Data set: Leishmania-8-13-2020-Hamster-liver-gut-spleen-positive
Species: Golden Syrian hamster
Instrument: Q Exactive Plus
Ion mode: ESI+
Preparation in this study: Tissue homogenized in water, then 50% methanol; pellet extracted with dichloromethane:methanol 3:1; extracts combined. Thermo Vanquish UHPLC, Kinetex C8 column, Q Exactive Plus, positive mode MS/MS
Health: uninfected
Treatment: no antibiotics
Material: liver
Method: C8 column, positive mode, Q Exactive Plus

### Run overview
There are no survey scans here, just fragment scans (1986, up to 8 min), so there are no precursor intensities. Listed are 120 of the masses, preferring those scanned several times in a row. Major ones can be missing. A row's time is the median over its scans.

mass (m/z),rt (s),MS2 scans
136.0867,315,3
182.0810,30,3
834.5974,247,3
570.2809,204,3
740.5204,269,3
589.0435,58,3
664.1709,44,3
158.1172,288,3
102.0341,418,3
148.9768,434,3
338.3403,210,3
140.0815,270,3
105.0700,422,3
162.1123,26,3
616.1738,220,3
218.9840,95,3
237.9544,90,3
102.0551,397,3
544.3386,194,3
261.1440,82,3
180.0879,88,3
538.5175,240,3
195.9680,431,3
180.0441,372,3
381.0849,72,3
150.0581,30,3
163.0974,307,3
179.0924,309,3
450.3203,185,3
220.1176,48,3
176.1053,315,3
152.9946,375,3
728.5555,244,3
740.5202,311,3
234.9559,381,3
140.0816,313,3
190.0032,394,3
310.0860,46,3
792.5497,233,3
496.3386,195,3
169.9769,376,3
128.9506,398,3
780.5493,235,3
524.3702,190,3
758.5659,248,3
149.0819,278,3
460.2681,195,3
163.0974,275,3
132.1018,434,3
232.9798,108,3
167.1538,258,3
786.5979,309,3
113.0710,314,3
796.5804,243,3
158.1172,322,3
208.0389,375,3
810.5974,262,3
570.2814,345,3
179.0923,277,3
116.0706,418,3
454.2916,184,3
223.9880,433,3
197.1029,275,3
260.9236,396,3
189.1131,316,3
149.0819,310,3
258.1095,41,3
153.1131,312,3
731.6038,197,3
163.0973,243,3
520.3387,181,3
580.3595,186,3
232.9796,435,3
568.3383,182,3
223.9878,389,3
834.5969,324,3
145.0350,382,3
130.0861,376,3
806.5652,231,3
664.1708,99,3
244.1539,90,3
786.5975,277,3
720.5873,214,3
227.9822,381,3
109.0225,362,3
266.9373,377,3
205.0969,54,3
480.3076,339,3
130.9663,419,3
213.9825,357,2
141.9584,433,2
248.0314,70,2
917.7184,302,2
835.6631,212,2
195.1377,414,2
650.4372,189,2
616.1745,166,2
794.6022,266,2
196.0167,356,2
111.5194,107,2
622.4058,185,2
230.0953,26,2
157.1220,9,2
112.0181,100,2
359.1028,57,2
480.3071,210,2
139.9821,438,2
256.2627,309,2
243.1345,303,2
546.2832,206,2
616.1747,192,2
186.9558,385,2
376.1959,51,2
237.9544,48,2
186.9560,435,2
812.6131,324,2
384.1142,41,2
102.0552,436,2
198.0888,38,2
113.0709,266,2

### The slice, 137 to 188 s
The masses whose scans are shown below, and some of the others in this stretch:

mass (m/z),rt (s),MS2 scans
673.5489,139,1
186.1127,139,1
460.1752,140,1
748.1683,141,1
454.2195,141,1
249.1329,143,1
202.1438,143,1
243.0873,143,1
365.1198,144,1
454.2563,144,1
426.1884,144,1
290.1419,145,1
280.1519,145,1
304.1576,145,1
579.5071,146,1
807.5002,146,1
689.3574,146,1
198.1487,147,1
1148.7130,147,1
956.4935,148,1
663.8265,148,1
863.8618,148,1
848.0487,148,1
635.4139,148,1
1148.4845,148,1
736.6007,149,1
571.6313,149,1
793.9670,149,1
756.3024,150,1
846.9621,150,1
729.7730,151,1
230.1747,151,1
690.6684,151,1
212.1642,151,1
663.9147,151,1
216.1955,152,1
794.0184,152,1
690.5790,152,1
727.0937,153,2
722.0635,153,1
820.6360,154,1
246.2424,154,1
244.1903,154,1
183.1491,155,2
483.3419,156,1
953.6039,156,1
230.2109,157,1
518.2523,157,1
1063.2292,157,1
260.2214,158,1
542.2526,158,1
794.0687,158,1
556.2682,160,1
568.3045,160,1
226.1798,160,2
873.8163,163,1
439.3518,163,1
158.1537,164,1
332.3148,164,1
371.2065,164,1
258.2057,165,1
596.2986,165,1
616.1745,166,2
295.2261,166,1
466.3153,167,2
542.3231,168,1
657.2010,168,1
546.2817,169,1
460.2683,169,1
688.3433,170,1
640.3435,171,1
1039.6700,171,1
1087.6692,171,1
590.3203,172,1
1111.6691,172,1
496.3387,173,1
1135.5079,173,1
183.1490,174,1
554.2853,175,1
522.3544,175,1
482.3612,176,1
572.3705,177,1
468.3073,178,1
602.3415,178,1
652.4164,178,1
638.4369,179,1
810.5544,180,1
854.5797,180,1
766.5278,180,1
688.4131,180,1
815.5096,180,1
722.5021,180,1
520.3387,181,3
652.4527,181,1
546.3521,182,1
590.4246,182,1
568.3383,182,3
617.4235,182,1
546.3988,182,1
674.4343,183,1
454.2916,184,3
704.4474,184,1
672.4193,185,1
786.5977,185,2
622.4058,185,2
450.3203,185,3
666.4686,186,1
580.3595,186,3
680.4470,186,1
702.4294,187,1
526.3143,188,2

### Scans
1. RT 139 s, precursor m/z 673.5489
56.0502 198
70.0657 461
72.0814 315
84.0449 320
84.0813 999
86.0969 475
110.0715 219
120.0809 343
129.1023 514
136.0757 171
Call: Fragments with one fitting formula: 120.0809 C8H10N+, 110.0715 C5H8N3+, 86.0969 C5H12N+, 84.0813 C5H10N+, 84.0449 C4H6NO+, 72.0814 C4H10N+, 70.0657 C4H8N+, 56.0502 C3H6N+. Commonly read as 120.0809 (phenylalanine immonium), 110.0715 (histidine immonium), 86.0969 (leucine or isoleucine immonium), though other structures fit.

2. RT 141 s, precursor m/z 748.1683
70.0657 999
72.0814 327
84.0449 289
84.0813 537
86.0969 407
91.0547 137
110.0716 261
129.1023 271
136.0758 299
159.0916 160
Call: Fragments with one fitting formula: 159.0916 C10H11N2+, 110.0716 C5H8N3+, 91.0547 C7H7+, 86.0969 C5H12N+, 84.0813 C5H10N+, 84.0449 C4H6NO+, 72.0814 C4H10N+, 70.0657 C4H8N+. Commonly read as 159.0916 (tryptophan immonium), 110.0716 (histidine immonium), 86.0969 (leucine or isoleucine immonium), though other structures fit.

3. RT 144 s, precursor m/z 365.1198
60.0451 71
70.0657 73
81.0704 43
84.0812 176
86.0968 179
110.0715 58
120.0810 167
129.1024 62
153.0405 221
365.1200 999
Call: Fragments with one fitting formula: 129.1024 C6H13N2O+, 120.0810 C8H10N+, 110.0715 C5H8N3+, 86.0968 C5H12N+, 84.0812 C5H10N+, 81.0704 C6H9+, 70.0657 C4H8N+, 60.0451 C2H6NO+. Commonly read as 120.0810 (phenylalanine immonium), 110.0715 (histidine immonium), 84.0812 (lysine or pipecolate immonium), though other structures fit. Ranked ion formulas (unconfirmed): C14H17N6O6+, score 0.24.

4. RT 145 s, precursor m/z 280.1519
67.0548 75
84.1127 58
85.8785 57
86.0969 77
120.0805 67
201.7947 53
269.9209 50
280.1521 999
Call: Best ion formula, uncertain: C13H23NNaO4+. Another ion of the same compound would help confirm this.
Assigned peaks: 67.0548 C5H7+; 86.0969 C5H12N+ (C8H11NaO4 lost); 120.0805 C8H10N+; 280.1521 C13H23NNaO4+ precursor

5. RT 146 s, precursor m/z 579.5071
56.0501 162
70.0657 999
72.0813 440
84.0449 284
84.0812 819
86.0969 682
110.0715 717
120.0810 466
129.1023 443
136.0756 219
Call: Fragments with one fitting formula: 120.0810 C8H10N+, 110.0715 C5H8N3+, 86.0969 C5H12N+, 84.0812 C5H10N+, 84.0449 C4H6NO+, 72.0813 C4H10N+, 70.0657 C4H8N+, 56.0501 C3H6N+. Commonly read as 120.0810 (phenylalanine immonium), 110.0715 (histidine immonium), 86.0969 (leucine or isoleucine immonium), though other structures fit.

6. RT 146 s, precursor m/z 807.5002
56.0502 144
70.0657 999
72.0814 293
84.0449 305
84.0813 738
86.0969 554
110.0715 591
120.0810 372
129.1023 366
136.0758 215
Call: Best ion formula, uncertain: C39H67N8O10+. Another ion of the same compound would help confirm this.
Assigned peaks: 56.0502 C3H6N+; 70.0657 C4H8N+; 72.0814 C4H10N+; 84.0449 C4H6NO+; 84.0813 C5H10N+; 86.0969 C5H12N+; 110.0715 C5H8N3+; 120.0810 C8H10N+; 129.1023 C6H13N2O+; 136.0758 C8H10NO+

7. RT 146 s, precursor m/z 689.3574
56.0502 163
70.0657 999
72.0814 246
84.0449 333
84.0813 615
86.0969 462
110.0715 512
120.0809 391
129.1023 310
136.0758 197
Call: Fragments with one fitting formula: 120.0809 C8H10N+, 110.0715 C5H8N3+, 86.0969 C5H12N+, 84.0813 C5H10N+, 84.0449 C4H6NO+, 72.0814 C4H10N+, 70.0657 C4H8N+, 56.0502 C3H6N+. Commonly read as 120.0809 (phenylalanine immonium), 110.0715 (histidine immonium), 86.0969 (leucine or isoleucine immonium), though other structures fit.

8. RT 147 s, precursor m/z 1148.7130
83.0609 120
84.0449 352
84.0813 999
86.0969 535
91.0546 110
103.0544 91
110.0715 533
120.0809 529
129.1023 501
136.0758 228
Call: Fragments with one fitting formula: 120.0809 C8H10N+, 110.0715 C5H8N3+, 103.0544 C8H7+, 91.0546 C7H7+, 86.0969 C5H12N+, 84.0813 C5H10N+, 84.0449 C4H6NO+, 83.0609 C4H7N2+. Commonly read as 120.0809 (phenylalanine immonium), 110.0715 (histidine immonium), 86.0969 (leucine or isoleucine immonium), though other structures fit.

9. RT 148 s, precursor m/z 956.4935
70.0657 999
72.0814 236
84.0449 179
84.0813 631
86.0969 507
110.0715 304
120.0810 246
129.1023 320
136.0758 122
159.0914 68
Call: Fragments with one fitting formula: 159.0914 C10H11N2+, 120.0810 C8H10N+, 110.0715 C5H8N3+, 86.0969 C5H12N+, 84.0813 C5H10N+, 84.0449 C4H6NO+, 72.0814 C4H10N+, 70.0657 C4H8N+. Commonly read as 120.0810 (phenylalanine immonium), 110.0715 (histidine immonium), 86.0969 (leucine or isoleucine immonium), though other structures fit.

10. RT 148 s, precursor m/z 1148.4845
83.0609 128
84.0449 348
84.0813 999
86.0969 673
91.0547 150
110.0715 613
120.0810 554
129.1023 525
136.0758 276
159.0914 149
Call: Fragments with one fitting formula: 159.0914 C10H11N2+, 120.0810 C8H10N+, 110.0715 C5H8N3+, 91.0547 C7H7+, 86.0969 C5H12N+, 84.0813 C5H10N+, 84.0449 C4H6NO+, 83.0609 C4H7N2+. Commonly read as 120.0810 (phenylalanine immonium), 110.0715 (histidine immonium), 91.0547 (benzyl or tropylium), though other structures fit.

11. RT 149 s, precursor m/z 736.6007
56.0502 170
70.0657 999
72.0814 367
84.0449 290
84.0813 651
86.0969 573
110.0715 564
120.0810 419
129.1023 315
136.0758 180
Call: Fragments with one fitting formula: 120.0810 C8H10N+, 110.0715 C5H8N3+, 86.0969 C5H12N+, 84.0813 C5H10N+, 84.0449 C4H6NO+, 72.0814 C4H10N+, 70.0657 C4H8N+, 56.0502 C3H6N+. Commonly read as 120.0810 (phenylalanine immonium), 110.0715 (histidine immonium), 86.0969 (leucine or isoleucine immonium), though other structures fit.

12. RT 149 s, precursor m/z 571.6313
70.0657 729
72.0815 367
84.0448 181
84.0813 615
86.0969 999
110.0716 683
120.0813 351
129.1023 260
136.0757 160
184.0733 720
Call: Fragments with one fitting formula: 120.0813 C8H10N+, 110.0716 C5H8N3+, 86.0969 C5H12N+, 84.0813 C5H10N+, 84.0448 C4H6NO+, 72.0815 C4H10N+, 70.0657 C4H8N+. Commonly read as 120.0813 (phenylalanine immonium), 110.0716 (histidine immonium), 84.0813 (lysine or pipecolate immonium), though other structures fit.

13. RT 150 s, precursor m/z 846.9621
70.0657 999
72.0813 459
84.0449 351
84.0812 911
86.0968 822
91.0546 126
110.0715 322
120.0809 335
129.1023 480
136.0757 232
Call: Fragments with one fitting formula: 120.0809 C8H10N+, 110.0715 C5H8N3+, 91.0546 C7H7+, 86.0968 C5H12N+, 84.0812 C5H10N+, 84.0449 C4H6NO+, 72.0813 C4H10N+, 70.0657 C4H8N+. Commonly read as 120.0809 (phenylalanine immonium), 110.0715 (histidine immonium), 86.0968 (leucine or isoleucine immonium), though other structures fit.

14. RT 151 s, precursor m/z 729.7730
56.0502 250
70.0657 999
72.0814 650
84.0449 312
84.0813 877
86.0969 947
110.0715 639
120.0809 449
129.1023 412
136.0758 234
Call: Fragments with one fitting formula: 120.0809 C8H10N+, 110.0715 C5H8N3+, 86.0969 C5H12N+, 84.0813 C5H10N+, 84.0449 C4H6NO+, 72.0814 C4H10N+, 70.0657 C4H8N+, 56.0502 C3H6N+. Commonly read as 120.0809 (phenylalanine immonium), 110.0715 (histidine immonium), 86.0969 (leucine or isoleucine immonium), though other structures fit.

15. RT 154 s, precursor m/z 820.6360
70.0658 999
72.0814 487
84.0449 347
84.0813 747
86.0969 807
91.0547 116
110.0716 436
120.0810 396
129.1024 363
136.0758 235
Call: Fragments with one fitting formula: 120.0810 C8H10N+, 110.0716 C5H8N3+, 91.0547 C7H7+, 86.0969 C5H12N+, 84.0813 C5H10N+, 84.0449 C4H6NO+, 72.0814 C4H10N+, 70.0658 C4H8N+. Commonly read as 120.0810 (phenylalanine immonium), 110.0716 (histidine immonium), 86.0969 (leucine or isoleucine immonium), though other structures fit.

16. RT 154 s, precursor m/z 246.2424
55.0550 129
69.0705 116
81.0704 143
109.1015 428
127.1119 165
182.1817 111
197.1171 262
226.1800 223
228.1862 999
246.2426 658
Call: Best ion formula, uncertain: C14H32NO2+.

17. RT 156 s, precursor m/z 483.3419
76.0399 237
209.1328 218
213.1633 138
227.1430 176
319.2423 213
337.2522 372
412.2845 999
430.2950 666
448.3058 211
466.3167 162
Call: Level 3: C26H43NO6 | [M+NH4]+ | glycocholic acid or isomer | CC(CCC(=O)NCC(=O)O)C1CCC2C3C(O)CC4CC(O)CCC4(C)C3CC(O)C12C.
Assigned peaks: 76.0399 C2H6NO2+; 209.1328 C16H17+; 213.1633 C16H21+; 227.1430 C16H19O+; 319.2423 C24H31+; 337.2522 C24H33O+; 412.2845 C26H38NO3+; 430.2950 C26H40NO4+ (2 H2O + NH3 lost)

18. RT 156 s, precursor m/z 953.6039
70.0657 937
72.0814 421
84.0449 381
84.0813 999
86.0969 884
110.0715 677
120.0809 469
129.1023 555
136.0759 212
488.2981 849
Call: Appears at about the same time as scan 17, and the two masses fit one molecule, C26H43NO6, as [M+NH4]+ there and [2M+Na]+ here. Tentatively glycocholic acid, CC(CCC(=O)NCC(=O)O)C1CCC2C3C(O)CC4CC(O)CCC4(C)C3CC(O)C12C or a related isomer (C26H43NO6, [2M+Na]+). Another ion of the same compound would help confirm this.
Assigned peaks: 70.0657 C4H8N+; 72.0814 C4H10N+; 84.0449 C4H6NO+; 84.0813 C5H10N+; 86.0969 C5H12N+; 120.0809 C8H10N+; 129.1023 C6H13N2O+; 136.0759 C8H10NO+

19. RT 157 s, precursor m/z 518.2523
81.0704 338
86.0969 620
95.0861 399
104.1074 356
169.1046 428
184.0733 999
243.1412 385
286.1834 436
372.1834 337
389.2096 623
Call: Fragments with one fitting formula: 104.1074 C5H14NO+, 95.0861 C7H11+, 86.0969 C5H12N+, 81.0704 C6H9+. Commonly read as 104.1074 (choline), though other structures fit. Ranked ion formulas (unconfirmed): C23H40N3O8S+, score 0.24.

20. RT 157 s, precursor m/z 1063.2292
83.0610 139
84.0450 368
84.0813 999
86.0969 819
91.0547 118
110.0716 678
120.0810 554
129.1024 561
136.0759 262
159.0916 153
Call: Fragments with one fitting formula: 159.0916 C10H11N2+, 136.0759 C8H10NO+, 129.1024 C6H13N2O+, 120.0810 C8H10N+, 110.0716 C5H8N3+, 91.0547 C7H7+, 86.0969 C5H12N+, 84.0813 C5H10N+, 84.0450 C4H6NO+, 83.0610 C4H7N2+. Commonly read as 159.0916 (tryptophan immonium), 136.0759 (tyrosine immonium), 120.0810 (phenylalanine immonium), though other structures fit.

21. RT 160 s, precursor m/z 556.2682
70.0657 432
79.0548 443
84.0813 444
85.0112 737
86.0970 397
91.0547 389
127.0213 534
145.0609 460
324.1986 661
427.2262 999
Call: Precursor loses C5H7NO3 to 427.2262. Fragments with one fitting formula: 145.0609 C5H9N2O3+, 91.0547 C7H7+, 86.0970 C5H12N+, 84.0813 C5H10N+, 79.0548 C6H7+, 70.0657 C4H8N+. Commonly read as 91.0547 (benzyl or tropylium), 84.0813 (lysine or pipecolate immonium), 70.0657 (proline immonium), though other structures fit. Ranked ion formulas (unconfirmed): C26H42N3O8S+, score 0.09.

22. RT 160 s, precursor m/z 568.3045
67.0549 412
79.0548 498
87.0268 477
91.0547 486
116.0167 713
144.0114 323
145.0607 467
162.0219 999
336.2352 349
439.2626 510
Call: Precursor loses C5H7NO3 to 439.2626. Fragments with one fitting formula: 145.0607 C5H9N2O3+, 91.0547 C7H7+, 79.0548 C6H7+, 67.0549 C5H7+. Commonly read as 91.0547 (benzyl or tropylium), though other structures fit. Ranked ion formulas (unconfirmed): C28H46N3O7S+, score 0.13.

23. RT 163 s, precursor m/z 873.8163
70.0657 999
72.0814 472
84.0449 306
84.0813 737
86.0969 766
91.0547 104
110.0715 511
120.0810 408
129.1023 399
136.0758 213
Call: Fragments with one fitting formula: 120.0810 C8H10N+, 110.0715 C5H8N3+, 91.0547 C7H7+, 86.0969 C5H12N+, 84.0813 C5H10N+, 84.0449 C4H6NO+, 72.0814 C4H10N+, 70.0657 C4H8N+. Commonly read as 120.0810 (phenylalanine immonium), 110.0715 (histidine immonium), 84.0813 (lysine or pipecolate immonium), though other structures fit.

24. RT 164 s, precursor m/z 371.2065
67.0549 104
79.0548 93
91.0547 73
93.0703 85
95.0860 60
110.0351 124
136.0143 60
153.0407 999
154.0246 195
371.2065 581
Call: Best ion formula, uncertain: C20H27N4O3+.
Assigned peaks: 67.0549 C5H7+; 79.0548 C6H7+; 91.0547 C7H7+; 93.0703 C7H9+; 95.0860 C7H11+; 110.0351 C4H4N3O+; 153.0407 C5H5N4O2+; 154.0246 C5H4N3O3+; 371.2065 C20H27N4O3+ precursor

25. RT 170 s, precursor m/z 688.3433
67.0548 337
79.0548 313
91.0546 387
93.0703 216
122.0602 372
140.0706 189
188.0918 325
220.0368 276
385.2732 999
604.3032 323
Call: Tentatively CCC=CCC=CCC=CCC=CCC=CCC=CCCC(=O)OC(CO)COP(=O)(O)OCCNCC1(O)OCC(O)C(O)C1O or a related isomer (C33H54NO12P, [M+H]+).
Assigned peaks: 67.0548 C5H7+; 79.0548 C6H7+; 91.0546 C7H7+; 93.0703 C7H9+; 122.0602 C7H8NO+; 140.0706 C7H10NO2+; 188.0918 C8H14NO4+; 220.0368 C7H11NO5P+; 604.3032 C32H47NO8P+

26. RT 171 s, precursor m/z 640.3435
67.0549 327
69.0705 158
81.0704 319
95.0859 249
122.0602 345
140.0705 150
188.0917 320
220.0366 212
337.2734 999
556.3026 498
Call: C29H55NO12P+; most likely C29H54NO12P as [M+H]+. No structure assigned.
Assigned peaks: 67.0549 C5H7+; 69.0705 C5H9+; 81.0704 C6H9+; 95.0859 C7H11+; 122.0602 C7H8NO+; 140.0705 C7H10NO2+; 188.0917 C8H14NO4+; 220.0366 C7H11NO5P+; 337.2734 C21H37O3+
Ranked candidates for C29H54NO12P [M+H]+: CCCCCC=CCC=CCCCCCCCC(=O)OCC(O)COP(=O)(O)OCCNCC1(O)OCC(O)C(O)C1O: 39%; CCCCCC=CCC=CCCCCCCCC(=O)OC(CO)COP(=O)(O)OCCNCC1(O)OCC(O)C(O)C1O: 27%; Hexosyl LPE 18:2, CCCCCC=CCC=CCCCCCCCC(=O)OC(CO)COP(=O)(O)OCCNC1OC(CO)C(O)C(O)C1O: 6%; none of these: 28%

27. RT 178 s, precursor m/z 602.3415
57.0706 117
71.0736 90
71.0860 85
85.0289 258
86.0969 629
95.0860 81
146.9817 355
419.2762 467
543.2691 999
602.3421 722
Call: A weak lead: PC 20:1;O, C28H54NO9P, [M+Na]+.
Assigned peaks: 57.0706 C4H9+; 71.0860 C5H11+; 85.0289 C4H5O2+; 86.0969 C5H12N+; 95.0860 C7H11+; 146.9817 C2H5NaO4P+; 419.2762 C23H40NaO5+ (C5H14NO4P lost); 543.2691 C25H45NaO9P+ (C3H9N lost); 602.3421 C28H54NNaO9P+ precursor

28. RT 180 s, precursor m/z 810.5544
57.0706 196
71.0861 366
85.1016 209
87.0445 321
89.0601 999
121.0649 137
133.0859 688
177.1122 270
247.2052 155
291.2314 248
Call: [M+NH4]+ of C41H76O14, probably CCCCCCCCCc1ccc(OCCOCCOCCOCCOCCOCCOCCOCCOCCOCCOCCOCCOCCO)cc1.
Assigned peaks: 57.0706 C4H9+ from *CCCC; 71.0861 C5H11+ from *CCCCC; 85.1016 C6H13+ from *CCCCCC; 87.0445 C4H7O2+; 89.0601 C4H9O2+ from *CCOCCO; 121.0649 C8H9O+; 133.0859 C6H13O3+ from *CCOCCOCCO; 177.1122 C8H17O4+ from *CCOCCOCCOCCO; 247.2052 C17H27O+ from *CCOc1ccc(CCCCCCCCC)cc1; 291.2314 C19H31O2+ from *CCOCCOc1ccc(CCCCCCCCC)cc1
Ranked candidates for C41H76O14 [M+NH4]+: CCCCCCCCCc1ccc(OCCOCCOCCOCCOCCOCCOCCOCCOCCOCCOCCOCCOCCO)cc1: 78%; none of these: 22%

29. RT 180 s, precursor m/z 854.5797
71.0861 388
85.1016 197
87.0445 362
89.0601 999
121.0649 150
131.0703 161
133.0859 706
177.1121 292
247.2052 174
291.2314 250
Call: Tentatively CCCCCCCCCc1ccc(OCCOCCOCCOCCOCCOCCOCCOCCOCCOCCOCCOCCOCCOCCO)cc1 or a related isomer (C43H80O15, [M+NH4]+).
Assigned peaks: 71.0861 C5H11+; 85.1016 C6H13+; 87.0445 C4H7O2+; 89.0601 C4H9O2+; 121.0649 C8H9O+; 131.0703 C6H11O3+; 133.0859 C6H13O3+; 177.1121 C8H17O4+; 247.2052 C17H27O+; 291.2314 C19H31O2+
Ranked candidates for C43H80O15 [M+NH4]+: CCCCCCCCCc1ccc(OCCOCCOCCOCCOCCOCCOCCOCCOCCOCCOCCOCCOCCOCCO)cc1: 33%; CCC(C)CCC(CC)c1ccc(OCCOCCOCCOCCOCCOCCOCCOCCOCCOCCOCCOCCOCCOCCO)cc1: 6%; CCCCCCC(C)(C)c1ccc(OCCOCCOCCOCCOCCOCCOCCOCCOCCOCCOCCOCCOCCOCCO)cc1: 4%; none of these: 57%

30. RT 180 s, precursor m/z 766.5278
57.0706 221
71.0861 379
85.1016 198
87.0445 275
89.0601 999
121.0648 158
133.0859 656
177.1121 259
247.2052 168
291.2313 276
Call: Tentatively CCCCCCCCCc1ccc(OCCOCCOCCOCCOCCOCCOCCOCCOCCOCCOCCOCCO)cc1 or a related isomer (C39H72O13, [M+NH4]+).
Assigned peaks: 57.0706 C4H9+; 71.0861 C5H11+; 85.1016 C6H13+; 87.0445 C4H7O2+; 89.0601 C4H9O2+; 121.0648 C8H9O+; 133.0859 C6H13O3+; 177.1121 C8H17O4+; 247.2052 C17H27O+; 291.2313 C19H31O2+
Ranked candidates for C39H72O13 [M+NH4]+: CCCCCCCCCc1ccc(OCCOCCOCCOCCOCCOCCOCCOCCOCCOCCOCCOCCO)cc1: 33%; CCCCCCC(C)(C)c1ccc(OCCOCCOCCOCCOCCOCCOCCOCCOCCOCCOCCOCCO)cc1: 4%; none of these: 63%

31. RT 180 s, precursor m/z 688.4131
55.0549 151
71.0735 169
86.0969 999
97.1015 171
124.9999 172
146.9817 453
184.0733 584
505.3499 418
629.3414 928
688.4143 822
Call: Probably PC 25:1;O2, C33H64NO10P, as [M+Na]+.
Assigned peaks: 55.0549 C4H7+; 86.0969 C5H12N+; 97.1015 C7H13+; 146.9817 C2H5NaO4P+; 505.3499 C28H50NaO6+ (C5H14NO4P lost); 629.3414 C30H55NaO10P+ (C3H9N lost); 688.4143 C33H64NNaO10P+ precursor

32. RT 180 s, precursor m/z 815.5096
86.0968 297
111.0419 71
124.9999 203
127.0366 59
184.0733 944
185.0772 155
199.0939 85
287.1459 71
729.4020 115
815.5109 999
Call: Appears at about the same time as scan 28, and the two masses fit one molecule, C41H76O14, as [M+NH4]+ there and [M+Na]+ here. From this scan alone: Fragments with one fitting formula: 86.0968 C5H12N+.

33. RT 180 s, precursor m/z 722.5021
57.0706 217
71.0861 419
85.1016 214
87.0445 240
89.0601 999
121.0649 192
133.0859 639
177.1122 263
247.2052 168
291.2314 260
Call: Tentatively CCCCCCCCCc1ccc(OCCOCCOCCOCCOCCOCCOCCOCCOCCOCCOCCO)cc1 or a related isomer (C37H68O12, [M+NH4]+). Class: Phenol ethers.
Assigned peaks: 57.0706 C4H9+; 71.0861 C5H11+; 85.1016 C6H13+; 87.0445 C4H7O2+; 89.0601 C4H9O2+; 121.0649 C8H9O+; 133.0859 C6H13O3+; 177.1122 C8H17O4+; 247.2052 C17H27O+; 291.2314 C19H31O2+
Ranked candidates for C37H68O12 [M+NH4]+: CCCCCCCCCc1ccc(OCCOCCOCCOCCOCCOCCOCCOCCOCCOCCOCCO)cc1: 37%; CCCCCCC(C)(C)c1ccc(OCCOCCOCCOCCOCCOCCOCCOCCOCCOCCOCCO)cc1: 11%; CCC(C)CCC(CC)c1ccc(OCCOCCOCCOCCOCCOCCOCCOCCOCCOCCOCCO)cc1: 6%; none of these: 46%

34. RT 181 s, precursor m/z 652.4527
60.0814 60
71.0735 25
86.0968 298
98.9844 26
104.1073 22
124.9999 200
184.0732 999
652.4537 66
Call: Probably PC 25:0;O, C33H66NO9P, as [M+H]+.
Assigned peaks: 60.0814 C3H10N+; 86.0968 C5H12N+; 124.9999 C2H6O4P+; 184.0732 C5H15NO4P+; 652.4537 C33H67NO9P+ precursor

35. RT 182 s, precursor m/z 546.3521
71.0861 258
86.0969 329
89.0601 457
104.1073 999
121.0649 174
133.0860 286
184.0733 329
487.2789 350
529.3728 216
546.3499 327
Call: A weak lead: LPC 18:0, C26H54NO7P, [M+Na]+.
Assigned peaks: 71.0861 C5H11+; 86.0969 C5H12N+; 104.1073 C5H14NO+; 121.0649 C8H9O+; 487.2789 C23H45NaO7P+ (C3H9N lost); 546.3499 C26H54NNaO7P+ precursor

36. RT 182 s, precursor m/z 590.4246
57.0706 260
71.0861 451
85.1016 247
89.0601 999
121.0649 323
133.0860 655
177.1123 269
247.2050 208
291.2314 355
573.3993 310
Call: Tentatively CCCCCCCCCc1ccc(OCCOCCOCCOCCOCCOCCOCCOCCO)cc1 or a related isomer (C31H56O9, [M+NH4]+). Class: Phenol ethers.
Assigned peaks: 57.0706 C4H9+; 71.0861 C5H11+; 85.1016 C6H13+; 121.0649 C8H9O+; 247.2050 C17H27O+; 291.2314 C19H31O2+; 573.3993 C31H57O9+ (NH3 lost)
Ranked candidates for C31H56O9 [M+NH4]+: CCCCCCCCCc1ccc(OCCOCCOCCOCCOCCOCCOCCOCCO)cc1: 30%; CCCCCCC(C)(C)c1ccc(OCCOCCOCCOCCOCCOCCOCCOCCO)cc1: 20%; none of these: 50%

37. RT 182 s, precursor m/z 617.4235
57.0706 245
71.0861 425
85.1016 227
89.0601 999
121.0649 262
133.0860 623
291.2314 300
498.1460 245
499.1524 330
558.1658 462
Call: [M+H]+ of C33H60O10, probably Nonoxynol-9, CCCCCCCCCc1ccc(OCCOCCOCCOCCOCCOCCOCCOCCOCCO)cc1. Class: Phenol ethers.
Assigned peaks: 57.0706 C4H9+ from *CCCC; 71.0861 C5H11+ from *CCCCC; 85.1016 C6H13+ from *CCCCCC; 89.0601 C4H9O2+ from *CCOCCO; 121.0649 C8H9O+; 133.0860 C6H13O3+ from *CCOCCOCCO; 291.2314 C19H31O2+ from *CCOCCOc1ccc(CCCCCCCCC)cc1
Ranked candidates for C33H60O10 [M+H]+: Nonoxynol-9, CCCCCCCCCc1ccc(OCCOCCOCCOCCOCCOCCOCCOCCOCCO)cc1: 72%; CCC(C)CC(C)(CC)c1ccc(OCCOCCOCCOCCOCCOCCOCCOCCOCCO)cc1: 4%; none of these: 24%

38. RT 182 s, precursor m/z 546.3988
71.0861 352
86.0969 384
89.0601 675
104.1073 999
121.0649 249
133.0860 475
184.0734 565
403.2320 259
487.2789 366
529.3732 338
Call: Precursor loses NH3 to 529.3732. Fragments with one fitting formula: 104.1073 C5H14NO+, 89.0601 C4H9O2+, 86.0969 C5H12N+, 71.0861 C5H11+. Commonly read as 104.1073 (choline), 89.0601 (polyethylene glycol unit), though other structures fit.

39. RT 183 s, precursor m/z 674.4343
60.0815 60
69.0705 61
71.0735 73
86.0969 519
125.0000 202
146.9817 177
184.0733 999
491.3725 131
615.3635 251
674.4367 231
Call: Elutes with scan 34, and together they fit one molecule, C33H66NO9P, as [M+H]+ there and [M+Na]+ here. From this scan alone: Best ion formula, uncertain: C35H65NO9P+. This scan alone may not settle the call.
Assigned peaks: 60.0815 C3H10N+; 69.0705 C5H9+; 86.0969 C5H12N+; 125.0000 C2H6O4P+; 184.0733 C5H15NO4P+; 491.3725 C30H51O5+ (C5H14NO4P lost); 674.4367 C35H65NO9P+ precursor

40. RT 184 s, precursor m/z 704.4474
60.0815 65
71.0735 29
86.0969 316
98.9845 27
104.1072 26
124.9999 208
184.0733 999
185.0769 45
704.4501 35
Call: A weak lead: PC 28:3;O2, C36H66NO10P, [M+H]+.
Assigned peaks: 60.0815 C3H10N+; 86.0969 C5H12N+; 124.9999 C2H6O4P+; 184.0733 C5H15NO4P+; 704.4501 C36H67NO10P+ precursor

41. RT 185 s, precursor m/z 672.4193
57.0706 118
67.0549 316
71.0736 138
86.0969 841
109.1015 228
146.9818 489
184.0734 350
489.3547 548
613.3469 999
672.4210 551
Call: A weak lead: PC 25:1;O, C33H64NO9P, [M+Na]+.
Assigned peaks: 57.0706 C4H9+; 67.0549 C5H7+; 86.0969 C5H12N+; 109.1015 C8H13+; 146.9818 C2H5NaO4P+; 489.3547 C28H50NaO5+ (C5H14NO4P lost); 613.3469 C30H55NaO9P+ (C3H9N lost); 672.4210 C33H64NNaO9P+ precursor

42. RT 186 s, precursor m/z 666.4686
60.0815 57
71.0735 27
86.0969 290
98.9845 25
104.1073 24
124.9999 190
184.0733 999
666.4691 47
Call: A weak lead: PC 26:0;O, C34H68NO9P, [M+H]+.
Assigned peaks: 60.0815 C3H10N+; 86.0969 C5H12N+; 124.9999 C2H6O4P+; 184.0733 C5H15NO4P+; 666.4691 C34H69NO9P+ precursor

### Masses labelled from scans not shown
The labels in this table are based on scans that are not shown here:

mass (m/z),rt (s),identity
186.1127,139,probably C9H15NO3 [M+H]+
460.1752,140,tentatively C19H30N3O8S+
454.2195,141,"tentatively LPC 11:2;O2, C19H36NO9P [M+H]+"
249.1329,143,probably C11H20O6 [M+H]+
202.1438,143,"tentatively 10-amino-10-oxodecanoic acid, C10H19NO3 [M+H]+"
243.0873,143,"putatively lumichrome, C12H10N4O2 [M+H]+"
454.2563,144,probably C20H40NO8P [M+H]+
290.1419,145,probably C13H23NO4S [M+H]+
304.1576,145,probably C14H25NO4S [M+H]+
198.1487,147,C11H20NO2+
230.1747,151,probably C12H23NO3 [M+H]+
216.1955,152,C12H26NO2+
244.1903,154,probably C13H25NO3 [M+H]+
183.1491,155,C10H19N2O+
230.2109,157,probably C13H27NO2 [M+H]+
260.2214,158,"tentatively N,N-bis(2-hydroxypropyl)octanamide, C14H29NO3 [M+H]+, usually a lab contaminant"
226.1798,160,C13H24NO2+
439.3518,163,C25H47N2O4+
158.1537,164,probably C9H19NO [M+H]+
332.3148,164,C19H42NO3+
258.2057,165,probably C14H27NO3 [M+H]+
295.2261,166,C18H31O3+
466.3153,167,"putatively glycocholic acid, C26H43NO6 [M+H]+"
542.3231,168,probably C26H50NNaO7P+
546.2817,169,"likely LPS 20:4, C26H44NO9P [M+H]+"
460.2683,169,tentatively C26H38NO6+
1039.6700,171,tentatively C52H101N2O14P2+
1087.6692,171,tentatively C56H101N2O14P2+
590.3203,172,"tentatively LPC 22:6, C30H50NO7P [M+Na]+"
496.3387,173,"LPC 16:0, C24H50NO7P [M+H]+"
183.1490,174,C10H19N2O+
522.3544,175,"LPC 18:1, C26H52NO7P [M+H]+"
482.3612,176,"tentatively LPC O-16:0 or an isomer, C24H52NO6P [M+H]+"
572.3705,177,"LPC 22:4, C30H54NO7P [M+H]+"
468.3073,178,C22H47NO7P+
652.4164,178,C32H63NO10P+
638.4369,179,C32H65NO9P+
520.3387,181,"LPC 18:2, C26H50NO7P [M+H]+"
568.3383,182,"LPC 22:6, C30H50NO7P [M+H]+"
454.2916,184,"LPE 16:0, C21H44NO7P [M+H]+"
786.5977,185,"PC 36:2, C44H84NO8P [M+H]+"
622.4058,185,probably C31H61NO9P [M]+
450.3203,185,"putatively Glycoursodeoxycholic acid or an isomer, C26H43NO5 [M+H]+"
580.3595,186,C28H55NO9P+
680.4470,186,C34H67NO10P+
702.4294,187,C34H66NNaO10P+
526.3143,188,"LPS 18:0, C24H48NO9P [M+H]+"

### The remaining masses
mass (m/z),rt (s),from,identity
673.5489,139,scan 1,unlabelled
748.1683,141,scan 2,unlabelled
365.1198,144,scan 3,unlabelled
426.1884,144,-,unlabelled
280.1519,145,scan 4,tentatively C13H23NNaO4+
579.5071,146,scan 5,unlabelled
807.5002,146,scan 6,tentatively C39H67N8O10+
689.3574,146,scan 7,unlabelled
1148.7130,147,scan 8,unlabelled
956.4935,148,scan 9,unlabelled
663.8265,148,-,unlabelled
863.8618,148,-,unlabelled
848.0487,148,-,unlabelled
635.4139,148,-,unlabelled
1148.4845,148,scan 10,unlabelled
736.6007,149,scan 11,unlabelled
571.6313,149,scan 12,unlabelled
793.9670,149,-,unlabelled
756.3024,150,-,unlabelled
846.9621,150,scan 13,unlabelled
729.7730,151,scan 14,unlabelled
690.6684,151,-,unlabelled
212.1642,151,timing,probably [M+H-H2O]+ of the molecule that gives 230.1747 (C12H23NO3)
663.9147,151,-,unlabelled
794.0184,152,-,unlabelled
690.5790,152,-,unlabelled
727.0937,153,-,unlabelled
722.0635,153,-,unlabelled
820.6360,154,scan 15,unlabelled
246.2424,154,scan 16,tentatively C14H32NO2+
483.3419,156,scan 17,"tentatively glycocholic acid or an isomer, C26H43NO6 [M+NH4]+"
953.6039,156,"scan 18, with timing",probably [2M+Na]+ of the molecule that gives 483.3419 (tentatively glycocholic acid or an isomer)
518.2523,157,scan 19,unlabelled
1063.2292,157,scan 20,unlabelled
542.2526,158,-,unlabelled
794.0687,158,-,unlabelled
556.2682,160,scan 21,unlabelled
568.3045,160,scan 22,unlabelled
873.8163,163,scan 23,unlabelled
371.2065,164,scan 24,tentatively C20H27N4O3+
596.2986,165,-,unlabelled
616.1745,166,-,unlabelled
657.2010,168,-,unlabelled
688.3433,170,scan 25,"tentatively CCC=CCC=CCC=CCC=CCC=CCC=CCCC(=O)OC(CO)COP(=O)(O)OCCNCC1(O)OCC(O)C(O)C1O or an isomer, C33H54NO12P [M+H]+"
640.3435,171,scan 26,probably C29H54NO12P [M+H]+
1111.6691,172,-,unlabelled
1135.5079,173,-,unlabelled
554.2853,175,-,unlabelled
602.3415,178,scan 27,"tentatively PC 20:1;O, C28H54NO9P [M+Na]+"
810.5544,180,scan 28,"likely CCCCCCCCCc1ccc(OCCOCCOCCOCCOCCOCCOCCOCCOCCOCCOCCOCCOCCO)cc1, C41H76O14 [M+NH4]+, usually a lab contaminant"
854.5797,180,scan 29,"tentatively CCCCCCCCCc1ccc(OCCOCCOCCOCCOCCOCCOCCOCCOCCOCCOCCOCCOCCOCCO)cc1 or an isomer, C43H80O15 [M+NH4]+, usually a lab contaminant"
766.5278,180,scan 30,"tentatively CCCCCCCCCc1ccc(OCCOCCOCCOCCOCCOCCOCCOCCOCCOCCOCCOCCO)cc1 or an isomer, C39H72O13 [M+NH4]+, usually a lab contaminant"
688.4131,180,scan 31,"likely PC 25:1;O2, C33H64NO10P [M+Na]+"
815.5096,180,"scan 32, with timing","probably [M+Na]+ of the molecule that gives 810.5544 (C41H76O14), usually a lab contaminant"
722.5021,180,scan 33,"tentatively CCCCCCCCCc1ccc(OCCOCCOCCOCCOCCOCCOCCOCCOCCOCCOCCO)cc1 or an isomer, C37H68O12 [M+NH4]+, usually a lab contaminant"
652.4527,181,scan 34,"likely PC 25:0;O, C33H66NO9P [M+H]+"
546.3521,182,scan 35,"tentatively LPC 18:0, C26H54NO7P [M+Na]+"
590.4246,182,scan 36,"tentatively CCCCCCCCCc1ccc(OCCOCCOCCOCCOCCOCCOCCOCCO)cc1 or an isomer, C31H56O9 [M+NH4]+, usually a lab contaminant"
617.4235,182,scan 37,"likely Nonoxynol-9, C33H60O10 [M+H]+, usually a lab contaminant"
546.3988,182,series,"likely an ethoxylated polymer, in a series with steps of C2H4O"
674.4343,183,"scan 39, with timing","tentatively C35H65NO9P+, though it may just be [M+Na]+ of the molecule that gives 652.4527 (likely PC 25:0;O)"
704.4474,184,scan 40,"tentatively PC 28:3;O2, C36H66NO10P [M+H]+"
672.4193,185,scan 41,"tentatively PC 25:1;O, C33H64NO9P [M+Na]+"
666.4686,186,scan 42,"tentatively PC 26:0;O, C34H68NO9P [M+H]+"

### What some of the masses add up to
- At 151 s, 2 masses probably come from one molecule, C12H23NO3: 230.1747 [M+H]+ and 212.1642 [M+H-H2O]+.
- At 156 s, 2 masses probably come from one molecule, tentatively glycocholic acid or an isomer (C26H43NO6): 483.3419 [M+NH4]+ and 953.6039 [2M+Na]+.
- At 180 s, 2 masses probably come from one molecule, likely CCCCCCCCCc1ccc(OCCOCCOCCOCCOCCOCCOCCOCCOCCOCCOCCOCCOCCO)cc1 (C41H76O14), usually a lab contaminant: 810.5544 [M+NH4]+ and 815.5096 [M+Na]+.